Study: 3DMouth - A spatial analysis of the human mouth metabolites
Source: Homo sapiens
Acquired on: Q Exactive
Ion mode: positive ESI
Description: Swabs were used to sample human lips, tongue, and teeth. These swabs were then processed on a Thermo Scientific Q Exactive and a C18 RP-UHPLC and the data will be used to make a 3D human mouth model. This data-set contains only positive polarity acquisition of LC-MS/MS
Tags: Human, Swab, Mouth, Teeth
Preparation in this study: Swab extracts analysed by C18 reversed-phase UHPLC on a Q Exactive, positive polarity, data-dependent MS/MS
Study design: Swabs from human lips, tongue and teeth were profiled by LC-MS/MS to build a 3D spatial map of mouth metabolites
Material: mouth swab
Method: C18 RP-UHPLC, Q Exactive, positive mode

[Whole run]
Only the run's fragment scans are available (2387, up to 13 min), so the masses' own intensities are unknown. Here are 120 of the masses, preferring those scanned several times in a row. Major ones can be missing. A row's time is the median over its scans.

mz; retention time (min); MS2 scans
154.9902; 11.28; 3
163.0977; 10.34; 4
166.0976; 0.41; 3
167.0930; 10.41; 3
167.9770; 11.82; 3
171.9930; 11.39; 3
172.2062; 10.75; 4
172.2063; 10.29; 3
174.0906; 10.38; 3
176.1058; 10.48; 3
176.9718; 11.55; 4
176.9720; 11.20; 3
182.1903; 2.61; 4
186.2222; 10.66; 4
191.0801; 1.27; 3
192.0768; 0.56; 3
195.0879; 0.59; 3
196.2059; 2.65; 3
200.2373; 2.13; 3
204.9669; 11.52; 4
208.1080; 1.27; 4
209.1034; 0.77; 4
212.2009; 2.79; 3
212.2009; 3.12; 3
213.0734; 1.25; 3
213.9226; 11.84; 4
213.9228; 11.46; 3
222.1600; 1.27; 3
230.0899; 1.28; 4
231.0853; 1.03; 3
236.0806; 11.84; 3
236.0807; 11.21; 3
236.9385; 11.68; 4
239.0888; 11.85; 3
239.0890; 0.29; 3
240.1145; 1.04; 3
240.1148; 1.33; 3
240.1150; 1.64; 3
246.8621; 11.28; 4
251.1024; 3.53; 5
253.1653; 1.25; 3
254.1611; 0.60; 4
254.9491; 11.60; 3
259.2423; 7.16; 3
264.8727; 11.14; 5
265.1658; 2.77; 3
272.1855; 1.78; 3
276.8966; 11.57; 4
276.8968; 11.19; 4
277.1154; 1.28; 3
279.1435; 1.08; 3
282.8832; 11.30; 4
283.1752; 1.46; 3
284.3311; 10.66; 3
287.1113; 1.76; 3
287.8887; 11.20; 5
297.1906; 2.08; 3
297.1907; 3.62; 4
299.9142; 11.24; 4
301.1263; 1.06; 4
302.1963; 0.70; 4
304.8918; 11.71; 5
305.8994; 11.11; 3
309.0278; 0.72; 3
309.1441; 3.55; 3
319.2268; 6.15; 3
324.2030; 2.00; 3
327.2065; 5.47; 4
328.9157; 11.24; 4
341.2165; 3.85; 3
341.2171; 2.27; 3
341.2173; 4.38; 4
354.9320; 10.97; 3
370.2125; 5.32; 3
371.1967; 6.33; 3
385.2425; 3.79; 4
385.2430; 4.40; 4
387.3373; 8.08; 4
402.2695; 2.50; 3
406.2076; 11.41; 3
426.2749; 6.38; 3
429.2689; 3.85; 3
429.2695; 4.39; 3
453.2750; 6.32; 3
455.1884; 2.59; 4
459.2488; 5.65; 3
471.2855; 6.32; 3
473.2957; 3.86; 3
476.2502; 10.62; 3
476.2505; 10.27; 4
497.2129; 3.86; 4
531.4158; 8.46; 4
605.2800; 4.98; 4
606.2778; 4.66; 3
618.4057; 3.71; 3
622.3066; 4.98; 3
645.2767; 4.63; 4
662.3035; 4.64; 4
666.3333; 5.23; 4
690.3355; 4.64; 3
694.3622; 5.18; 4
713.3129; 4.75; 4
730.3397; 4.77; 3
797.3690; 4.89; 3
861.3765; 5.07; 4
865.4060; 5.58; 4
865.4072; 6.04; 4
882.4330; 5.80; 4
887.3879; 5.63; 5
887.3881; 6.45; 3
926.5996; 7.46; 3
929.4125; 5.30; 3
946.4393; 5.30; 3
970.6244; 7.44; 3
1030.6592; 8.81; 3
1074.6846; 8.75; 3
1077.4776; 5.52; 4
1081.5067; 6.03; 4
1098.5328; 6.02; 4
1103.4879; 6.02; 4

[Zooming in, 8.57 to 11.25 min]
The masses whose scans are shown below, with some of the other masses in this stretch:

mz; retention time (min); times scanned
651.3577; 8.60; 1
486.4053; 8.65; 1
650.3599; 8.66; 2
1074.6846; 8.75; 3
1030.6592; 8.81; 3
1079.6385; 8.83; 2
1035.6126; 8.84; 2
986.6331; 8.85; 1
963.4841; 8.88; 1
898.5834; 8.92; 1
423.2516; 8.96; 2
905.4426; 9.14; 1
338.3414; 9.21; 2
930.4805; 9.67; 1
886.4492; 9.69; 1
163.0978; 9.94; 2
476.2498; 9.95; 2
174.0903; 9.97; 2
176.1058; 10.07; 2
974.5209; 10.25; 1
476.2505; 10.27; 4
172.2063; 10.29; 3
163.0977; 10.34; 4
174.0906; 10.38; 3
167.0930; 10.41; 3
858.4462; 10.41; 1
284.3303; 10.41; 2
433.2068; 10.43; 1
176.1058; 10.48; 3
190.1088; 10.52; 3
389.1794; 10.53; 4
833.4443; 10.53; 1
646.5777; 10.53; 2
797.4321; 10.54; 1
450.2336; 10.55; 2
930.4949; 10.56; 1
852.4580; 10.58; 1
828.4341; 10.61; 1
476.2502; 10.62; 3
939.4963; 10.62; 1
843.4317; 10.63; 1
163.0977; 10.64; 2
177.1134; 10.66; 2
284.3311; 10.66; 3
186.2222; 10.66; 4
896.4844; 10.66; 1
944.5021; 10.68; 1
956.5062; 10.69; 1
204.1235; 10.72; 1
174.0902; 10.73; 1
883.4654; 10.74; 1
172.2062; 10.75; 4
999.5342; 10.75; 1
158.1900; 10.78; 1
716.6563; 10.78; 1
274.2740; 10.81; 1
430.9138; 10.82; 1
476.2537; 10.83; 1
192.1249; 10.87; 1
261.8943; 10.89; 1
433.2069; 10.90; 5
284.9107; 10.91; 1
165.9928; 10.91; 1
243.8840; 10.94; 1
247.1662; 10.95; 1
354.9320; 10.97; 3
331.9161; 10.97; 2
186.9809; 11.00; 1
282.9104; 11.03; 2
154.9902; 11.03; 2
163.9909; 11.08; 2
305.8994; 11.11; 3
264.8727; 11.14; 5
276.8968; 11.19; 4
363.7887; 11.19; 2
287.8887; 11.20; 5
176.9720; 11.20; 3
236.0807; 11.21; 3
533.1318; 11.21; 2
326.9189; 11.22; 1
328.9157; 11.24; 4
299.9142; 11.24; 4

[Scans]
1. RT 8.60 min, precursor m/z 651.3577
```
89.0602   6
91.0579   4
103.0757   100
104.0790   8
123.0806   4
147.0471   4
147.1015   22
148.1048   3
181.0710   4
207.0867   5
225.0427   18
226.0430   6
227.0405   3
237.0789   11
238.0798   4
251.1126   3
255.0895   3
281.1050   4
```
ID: Fragments with one fitting formula: 103.0757 C5H11O2+, 89.0602 C4H9O2+. Formula: undetermined. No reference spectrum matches.

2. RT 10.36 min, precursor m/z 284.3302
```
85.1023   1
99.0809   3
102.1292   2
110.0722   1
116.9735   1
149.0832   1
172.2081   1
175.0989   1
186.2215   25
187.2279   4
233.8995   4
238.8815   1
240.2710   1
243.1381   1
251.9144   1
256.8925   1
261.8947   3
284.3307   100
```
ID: Ion formula probably C19H42N+. A better scan would help confirm this.
Assigned peaks: m/z 186.2215 C12H28N+ (loss of C7H14); m/z 284.3307 precursor

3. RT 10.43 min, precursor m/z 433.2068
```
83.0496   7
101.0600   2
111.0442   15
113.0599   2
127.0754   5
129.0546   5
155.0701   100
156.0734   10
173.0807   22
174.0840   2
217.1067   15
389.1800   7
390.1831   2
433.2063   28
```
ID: Tentatively 1,4,7,14,17,20-hexaoxacyclohexacosane-8,13,21,26-tetrone, O=C1CCCCC(=O)OCCOCCOC(=O)CCCCC(=O)OCCOCCO1 (C20H32O10, [M+H]+). Class: Carboxylic acids and derivatives.
Structure candidates for C20H32O10 [M+H]+, most likely first: 1,4,7,14,17,20-hexaoxacyclohexacosane-8,13,21,26-tetrone, O=C1CCCCC(=O)OCCOCCOC(=O)CCCCC(=O)OCCOCCO1: 67%; not listed: 33%
Assigned peaks: m/z 83.0496 C5H7O+; m/z 111.0442 C6H7O2+; m/z 127.0754 C7H11O2+; m/z 129.0546 C6H9O3+; m/z 173.0807 C8H13O4+; m/z 217.1067 C10H17O5+; m/z 389.1800 C18H29O9+ (loss of C2H4O); m/z 433.2063 precursor

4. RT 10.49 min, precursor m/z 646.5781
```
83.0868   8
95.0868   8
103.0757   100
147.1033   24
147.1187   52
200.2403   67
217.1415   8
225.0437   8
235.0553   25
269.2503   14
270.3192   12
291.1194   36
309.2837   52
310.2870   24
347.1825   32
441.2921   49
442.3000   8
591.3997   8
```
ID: Ion formula probably C41H76NO4+. A better scan would help confirm this.

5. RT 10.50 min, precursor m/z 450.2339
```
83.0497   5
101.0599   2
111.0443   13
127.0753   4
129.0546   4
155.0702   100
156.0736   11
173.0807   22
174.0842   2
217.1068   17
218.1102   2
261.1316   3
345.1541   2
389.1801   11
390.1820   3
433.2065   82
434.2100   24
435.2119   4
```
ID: Likely 1,4,7,14,17,20-hexaoxacyclohexacosane-8,13,21,26-tetrone, O=C1CCCCC(=O)OCCOCCOC(=O)CCCCC(=O)OCCOCCO1 (C20H32O10, [M+NH4]+). Class: Carboxylic acids and derivatives.
Structure candidates for C20H32O10 [M+NH4]+, most likely first: 1,4,7,14,17,20-hexaoxacyclohexacosane-8,13,21,26-tetrone, O=C1CCCCC(=O)OCCOCCOC(=O)CCCCC(=O)OCCOCCO1: 74%; not listed: 26%
Assigned peaks: m/z 83.0497 C5H7O+; m/z 111.0443 C6H7O2+; m/z 129.0546 C6H9O3+; m/z 173.0807 C8H13O4+; m/z 217.1068 C10H17O5+; m/z 389.1801 C18H29O9+ (loss of C2H7NO); m/z 433.2065 C20H33O10+ (loss of NH3)

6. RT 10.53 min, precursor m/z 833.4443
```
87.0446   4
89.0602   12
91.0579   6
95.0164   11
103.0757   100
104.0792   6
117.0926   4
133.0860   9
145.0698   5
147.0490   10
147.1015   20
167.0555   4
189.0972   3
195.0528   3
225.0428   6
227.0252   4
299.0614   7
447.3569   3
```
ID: Fragments with one fitting formula: 103.0757 C5H11O2+, 89.0602 C4H9O2+. Formula: undetermined. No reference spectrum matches.

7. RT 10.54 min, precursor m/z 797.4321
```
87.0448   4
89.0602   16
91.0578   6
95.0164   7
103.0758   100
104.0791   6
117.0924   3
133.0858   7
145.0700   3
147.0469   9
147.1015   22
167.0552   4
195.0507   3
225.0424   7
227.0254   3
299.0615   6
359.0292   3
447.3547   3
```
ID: Fragments with one fitting formula: 103.0758 C5H11O2+, 89.0602 C4H9O2+. Formula: undetermined. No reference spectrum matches.

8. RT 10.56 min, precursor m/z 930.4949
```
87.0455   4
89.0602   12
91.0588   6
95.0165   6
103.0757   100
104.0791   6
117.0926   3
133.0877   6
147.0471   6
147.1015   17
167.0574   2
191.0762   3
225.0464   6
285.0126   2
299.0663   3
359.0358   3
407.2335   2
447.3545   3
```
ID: Fragments with one fitting formula: 103.0757 C5H11O2+, 89.0602 C4H9O2+. Formula: undetermined. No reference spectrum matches.

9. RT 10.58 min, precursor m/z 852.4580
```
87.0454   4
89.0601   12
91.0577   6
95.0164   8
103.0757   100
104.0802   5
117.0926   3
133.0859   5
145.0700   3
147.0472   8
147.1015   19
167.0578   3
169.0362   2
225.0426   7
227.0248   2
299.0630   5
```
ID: Fragments with one fitting formula: 103.0757 C5H11O2+, 89.0601 C4H9O2+. Formula: undetermined. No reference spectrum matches.

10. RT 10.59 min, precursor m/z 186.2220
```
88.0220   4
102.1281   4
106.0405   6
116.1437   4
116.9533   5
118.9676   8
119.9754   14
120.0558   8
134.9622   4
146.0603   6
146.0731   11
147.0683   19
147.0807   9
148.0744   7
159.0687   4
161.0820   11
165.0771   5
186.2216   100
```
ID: Ion formula probably C12H28N+. Possibly formed in the source.

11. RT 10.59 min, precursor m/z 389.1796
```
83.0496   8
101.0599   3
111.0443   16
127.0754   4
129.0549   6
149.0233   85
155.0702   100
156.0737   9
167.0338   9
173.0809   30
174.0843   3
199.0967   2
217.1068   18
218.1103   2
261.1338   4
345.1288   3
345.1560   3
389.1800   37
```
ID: Tentatively 1,4,7,14,17-pentaoxacyclotricosane-8,13,18,23-tetrone, O=C1CCCCC(=O)OCCOC(=O)CCCCC(=O)OCCOCCO1 (C18H28O9, [M+H]+).
Structure candidates for C18H28O9 [M+H]+, most likely first: 1,4,7,14,17-pentaoxacyclotricosane-8,13,18,23-tetrone, O=C1CCCCC(=O)OCCOC(=O)CCCCC(=O)OCCOCCO1: 65%; not listed: 35%
Assigned peaks: m/z 83.0496 C5H7O+; m/z 111.0443 C6H7O2+; m/z 127.0754 C7H11O2+; m/z 129.0549 C6H9O3+; m/z 149.0233 C8H5O3+; m/z 167.0338 C8H7O4+; m/z 173.0809 C8H13O4+; m/z 217.1068 C10H17O5+; m/z 261.1338 C12H21O6+; m/z 389.1800 precursor

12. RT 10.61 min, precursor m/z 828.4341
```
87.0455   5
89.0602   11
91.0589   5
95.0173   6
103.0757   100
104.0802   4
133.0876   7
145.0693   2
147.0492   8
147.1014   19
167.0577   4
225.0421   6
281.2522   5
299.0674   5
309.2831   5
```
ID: Fragments with one fitting formula: 103.0757 C5H11O2+, 89.0602 C4H9O2+. Formula: undetermined. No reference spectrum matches.

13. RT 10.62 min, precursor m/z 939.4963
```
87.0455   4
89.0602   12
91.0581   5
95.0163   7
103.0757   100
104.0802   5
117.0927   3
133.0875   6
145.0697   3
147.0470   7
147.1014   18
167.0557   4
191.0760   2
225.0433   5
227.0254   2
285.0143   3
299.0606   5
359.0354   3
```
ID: Fragments with one fitting formula: 103.0757 C5H11O2+, 89.0602 C4H9O2+. Formula: undetermined. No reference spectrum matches.

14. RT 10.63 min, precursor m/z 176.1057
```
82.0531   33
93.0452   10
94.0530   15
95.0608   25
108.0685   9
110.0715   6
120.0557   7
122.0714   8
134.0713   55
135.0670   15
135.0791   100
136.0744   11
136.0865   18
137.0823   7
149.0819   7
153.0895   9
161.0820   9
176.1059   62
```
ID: Fragments with one fitting formula: 136.0865 C7H10N3+, 134.0713 C7H8N3+, 122.0714 C6H8N3+, 120.0557 C6H6N3+. Formula: undetermined. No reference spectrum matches.

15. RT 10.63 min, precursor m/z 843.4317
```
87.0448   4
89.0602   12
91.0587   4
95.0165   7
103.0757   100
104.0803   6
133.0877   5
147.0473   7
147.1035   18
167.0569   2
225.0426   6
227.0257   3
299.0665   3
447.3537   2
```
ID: Fragments with one fitting formula: 103.0757 C5H11O2+, 89.0602 C4H9O2+. Formula: undetermined. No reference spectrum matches.

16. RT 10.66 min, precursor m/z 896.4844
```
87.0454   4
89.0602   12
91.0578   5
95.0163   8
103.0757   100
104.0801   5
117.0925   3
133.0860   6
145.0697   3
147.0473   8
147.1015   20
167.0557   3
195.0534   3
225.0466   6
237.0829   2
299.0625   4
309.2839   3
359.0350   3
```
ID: Fragments with one fitting formula: 103.0757 C5H11O2+, 89.0602 C4H9O2+. Formula: undetermined. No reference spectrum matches.

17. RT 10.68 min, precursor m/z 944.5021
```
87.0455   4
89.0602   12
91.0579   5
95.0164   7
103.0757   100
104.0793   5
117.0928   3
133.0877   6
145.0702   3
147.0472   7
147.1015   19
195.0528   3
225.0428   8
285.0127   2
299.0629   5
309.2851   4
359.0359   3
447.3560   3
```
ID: Fragments with one fitting formula: 103.0757 C5H11O2+, 89.0602 C4H9O2+. Formula: undetermined. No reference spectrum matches.

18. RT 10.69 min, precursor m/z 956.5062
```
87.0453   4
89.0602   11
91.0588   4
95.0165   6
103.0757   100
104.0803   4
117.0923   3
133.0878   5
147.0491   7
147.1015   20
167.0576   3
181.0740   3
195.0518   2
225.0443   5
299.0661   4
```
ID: Fragments with one fitting formula: 103.0757 C5H11O2+, 89.0602 C4H9O2+. Formula: undetermined. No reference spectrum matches.

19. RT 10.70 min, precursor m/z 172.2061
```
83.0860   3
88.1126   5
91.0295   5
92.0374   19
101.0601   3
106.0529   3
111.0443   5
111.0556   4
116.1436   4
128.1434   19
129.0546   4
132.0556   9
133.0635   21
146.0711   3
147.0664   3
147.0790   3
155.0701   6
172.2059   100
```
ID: Ion formula probably C11H26N+. A better scan would help confirm this.

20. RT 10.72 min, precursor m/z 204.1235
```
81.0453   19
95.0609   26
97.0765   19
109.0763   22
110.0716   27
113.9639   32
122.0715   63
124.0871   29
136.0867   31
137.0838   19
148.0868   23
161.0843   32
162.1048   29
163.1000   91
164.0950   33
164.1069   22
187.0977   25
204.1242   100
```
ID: Ion formula C10H14N5+; adduct and structure open.

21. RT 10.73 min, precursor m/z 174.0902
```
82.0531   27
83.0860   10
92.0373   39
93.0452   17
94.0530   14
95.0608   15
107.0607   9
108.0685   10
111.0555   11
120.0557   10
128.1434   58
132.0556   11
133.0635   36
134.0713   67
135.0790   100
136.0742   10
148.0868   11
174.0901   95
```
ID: Fragments with one fitting formula: 134.0713 C7H8N3+, 132.0556 C7H6N3+, 120.0557 C6H6N3+, 107.0607 C6H7N2+, 83.0860 C6H11+. Formula: undetermined. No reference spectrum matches.

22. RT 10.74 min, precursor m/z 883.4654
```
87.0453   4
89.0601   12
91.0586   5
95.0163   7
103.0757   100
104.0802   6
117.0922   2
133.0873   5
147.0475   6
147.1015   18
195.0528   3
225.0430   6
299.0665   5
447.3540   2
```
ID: Fragments with one fitting formula: 103.0757 C5H11O2+, 89.0601 C4H9O2+. Formula: undetermined. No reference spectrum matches.

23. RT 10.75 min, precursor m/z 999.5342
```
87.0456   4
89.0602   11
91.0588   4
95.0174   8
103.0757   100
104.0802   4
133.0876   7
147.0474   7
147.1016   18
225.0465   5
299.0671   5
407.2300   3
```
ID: Fragments with one fitting formula: 103.0757 C5H11O2+, 89.0602 C4H9O2+. Formula: undetermined. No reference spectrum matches.

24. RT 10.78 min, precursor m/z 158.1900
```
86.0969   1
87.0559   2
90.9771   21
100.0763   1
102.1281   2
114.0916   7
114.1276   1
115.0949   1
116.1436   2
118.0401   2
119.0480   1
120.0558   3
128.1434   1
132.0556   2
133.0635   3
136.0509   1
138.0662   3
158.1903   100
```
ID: Likely inorganic or metal-containing ion. A better scan would help confirm this.

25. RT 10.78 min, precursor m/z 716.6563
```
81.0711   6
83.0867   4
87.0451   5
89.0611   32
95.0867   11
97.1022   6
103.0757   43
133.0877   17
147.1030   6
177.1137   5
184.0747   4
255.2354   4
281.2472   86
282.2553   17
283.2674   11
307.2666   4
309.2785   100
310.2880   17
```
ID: Fragments with one fitting formula: 97.1022 C7H13+, 87.0451 C4H7O2+. Formula: undetermined. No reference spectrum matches.

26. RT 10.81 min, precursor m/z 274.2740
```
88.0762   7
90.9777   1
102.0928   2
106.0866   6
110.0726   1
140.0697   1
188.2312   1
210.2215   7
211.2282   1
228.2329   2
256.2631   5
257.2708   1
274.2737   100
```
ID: Ion formula C16H36NO2+; adduct and structure open. A better scan would help confirm this.
Assigned peaks: m/z 88.0762 C4H10NO+; m/z 106.0866 C4H12NO2+; m/z 210.2215 C14H28N+; m/z 228.2329 C14H30NO+ (loss of C2H6O); m/z 256.2631 C16H34NO+ (loss of H2O); m/z 274.2737 precursor

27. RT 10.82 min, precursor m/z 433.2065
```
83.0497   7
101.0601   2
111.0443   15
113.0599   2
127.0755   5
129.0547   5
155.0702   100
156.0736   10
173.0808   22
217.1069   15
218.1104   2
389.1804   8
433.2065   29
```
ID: Tentatively 1,4,7,14,17,20-hexaoxacyclohexacosane-8,13,21,26-tetrone, O=C1CCCCC(=O)OCCOCCOC(=O)CCCCC(=O)OCCOCCO1 (C20H32O10, [M+H]+). Class: Carboxylic acids and derivatives.
Structure candidates for C20H32O10 [M+H]+, most likely first: 1,4,7,14,17,20-hexaoxacyclohexacosane-8,13,21,26-tetrone, O=C1CCCCC(=O)OCCOCCOC(=O)CCCCC(=O)OCCOCCO1: 67%; not listed: 33%
Assigned peaks: m/z 83.0497 C5H7O+; m/z 111.0443 C6H7O2+; m/z 127.0755 C7H11O2+; m/z 129.0547 C6H9O3+; m/z 173.0808 C8H13O4+; m/z 217.1069 C10H17O5+; m/z 389.1804 C18H29O9+ (loss of C2H4O); m/z 433.2065 precursor

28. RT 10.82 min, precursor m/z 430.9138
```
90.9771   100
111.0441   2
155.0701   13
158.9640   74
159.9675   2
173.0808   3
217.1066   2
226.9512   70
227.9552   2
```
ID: Likely salt cluster ion.

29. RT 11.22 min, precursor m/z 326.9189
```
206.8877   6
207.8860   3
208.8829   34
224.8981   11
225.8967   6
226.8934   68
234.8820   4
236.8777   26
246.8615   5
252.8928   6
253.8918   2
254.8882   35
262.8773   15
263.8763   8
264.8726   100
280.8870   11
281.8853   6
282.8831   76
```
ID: Likely inorganic or metal-containing ion.

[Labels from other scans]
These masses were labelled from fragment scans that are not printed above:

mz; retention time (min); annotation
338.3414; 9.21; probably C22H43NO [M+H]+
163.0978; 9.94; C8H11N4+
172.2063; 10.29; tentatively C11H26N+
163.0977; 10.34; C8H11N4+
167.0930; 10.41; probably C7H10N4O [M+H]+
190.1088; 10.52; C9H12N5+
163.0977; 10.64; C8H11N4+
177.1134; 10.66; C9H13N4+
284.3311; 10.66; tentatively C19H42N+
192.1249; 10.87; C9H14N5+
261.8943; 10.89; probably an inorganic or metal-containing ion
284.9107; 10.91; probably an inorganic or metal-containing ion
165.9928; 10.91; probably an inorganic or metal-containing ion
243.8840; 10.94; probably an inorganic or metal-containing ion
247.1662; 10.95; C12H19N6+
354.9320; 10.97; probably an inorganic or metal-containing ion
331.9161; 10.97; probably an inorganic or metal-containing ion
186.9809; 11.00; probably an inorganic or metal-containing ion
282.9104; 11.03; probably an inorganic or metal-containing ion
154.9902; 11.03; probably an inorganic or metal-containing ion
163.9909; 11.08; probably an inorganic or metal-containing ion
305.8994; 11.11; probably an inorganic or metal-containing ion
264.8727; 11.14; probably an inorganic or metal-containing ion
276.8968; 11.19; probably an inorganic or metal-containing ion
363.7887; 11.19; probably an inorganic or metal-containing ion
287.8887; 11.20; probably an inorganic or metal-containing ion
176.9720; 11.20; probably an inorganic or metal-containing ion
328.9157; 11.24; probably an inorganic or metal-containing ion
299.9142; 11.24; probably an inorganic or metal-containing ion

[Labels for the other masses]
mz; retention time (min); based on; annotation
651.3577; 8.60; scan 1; unknown
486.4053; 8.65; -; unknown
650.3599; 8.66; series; likely an ethoxylated polymer, one of a series with steps of C2H4O
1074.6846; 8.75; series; likely an ethoxylated polymer, one of a series with steps of C2H4O
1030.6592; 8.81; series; likely an ethoxylated polymer, one of a series with steps of C2H4O
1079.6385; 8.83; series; likely an ethoxylated polymer, one of a series with steps of C2H4O
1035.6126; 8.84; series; likely an ethoxylated polymer, one of a series with steps of C2H4O
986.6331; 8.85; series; likely an ethoxylated polymer, one of a series with steps of C2H4O
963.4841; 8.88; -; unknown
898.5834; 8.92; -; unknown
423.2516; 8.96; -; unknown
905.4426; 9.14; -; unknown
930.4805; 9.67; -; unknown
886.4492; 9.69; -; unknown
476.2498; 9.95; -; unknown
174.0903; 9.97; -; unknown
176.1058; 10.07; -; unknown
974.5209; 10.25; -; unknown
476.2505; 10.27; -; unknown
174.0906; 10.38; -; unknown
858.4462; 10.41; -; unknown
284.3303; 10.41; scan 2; tentatively C19H42N+
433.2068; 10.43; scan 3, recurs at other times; tentatively 1,4,7,14,17,20-hexaoxacyclohexacosane-8,13,21,26-tetrone, C20H32O10 [M+H]+, usually a lab contaminant (perhaps background, or a peak's tail)
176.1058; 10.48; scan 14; unknown
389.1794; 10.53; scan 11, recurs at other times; tentatively 1,4,7,14,17-pentaoxacyclotricosane-8,13,18,23-tetrone, C18H28O9 [M+H]+, usually a lab contaminant (perhaps background, or a peak's tail)
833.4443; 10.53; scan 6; unknown
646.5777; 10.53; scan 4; tentatively C41H76NO4+
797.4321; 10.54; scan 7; unknown
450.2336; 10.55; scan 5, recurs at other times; likely 1,4,7,14,17,20-hexaoxacyclohexacosane-8,13,21,26-tetrone, C20H32O10 [M+NH4]+, usually a lab contaminant (perhaps background, or a peak's tail)
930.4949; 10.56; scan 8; unknown
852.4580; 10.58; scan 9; unknown
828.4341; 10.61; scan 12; unknown
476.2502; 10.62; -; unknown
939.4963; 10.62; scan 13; unknown
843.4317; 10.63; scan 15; unknown
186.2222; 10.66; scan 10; tentatively C12H28N+
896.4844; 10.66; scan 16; unknown
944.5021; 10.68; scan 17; unknown
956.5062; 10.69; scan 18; unknown
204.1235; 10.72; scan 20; probably C10H14N5+
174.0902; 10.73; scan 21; unknown
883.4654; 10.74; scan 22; unknown
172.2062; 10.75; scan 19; tentatively C11H26N+
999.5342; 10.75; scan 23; unknown
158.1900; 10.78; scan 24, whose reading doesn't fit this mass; unknown
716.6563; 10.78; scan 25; unknown
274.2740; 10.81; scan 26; probably C16H36NO2+
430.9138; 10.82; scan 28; probably a salt cluster ion
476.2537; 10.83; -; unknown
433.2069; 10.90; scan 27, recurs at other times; tentatively 1,4,7,14,17,20-hexaoxacyclohexacosane-8,13,21,26-tetrone, C20H32O10 [M+H]+, usually a lab contaminant (perhaps background, or a peak's tail)
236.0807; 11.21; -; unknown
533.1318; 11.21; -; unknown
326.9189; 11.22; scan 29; probably an inorganic or metal-containing ion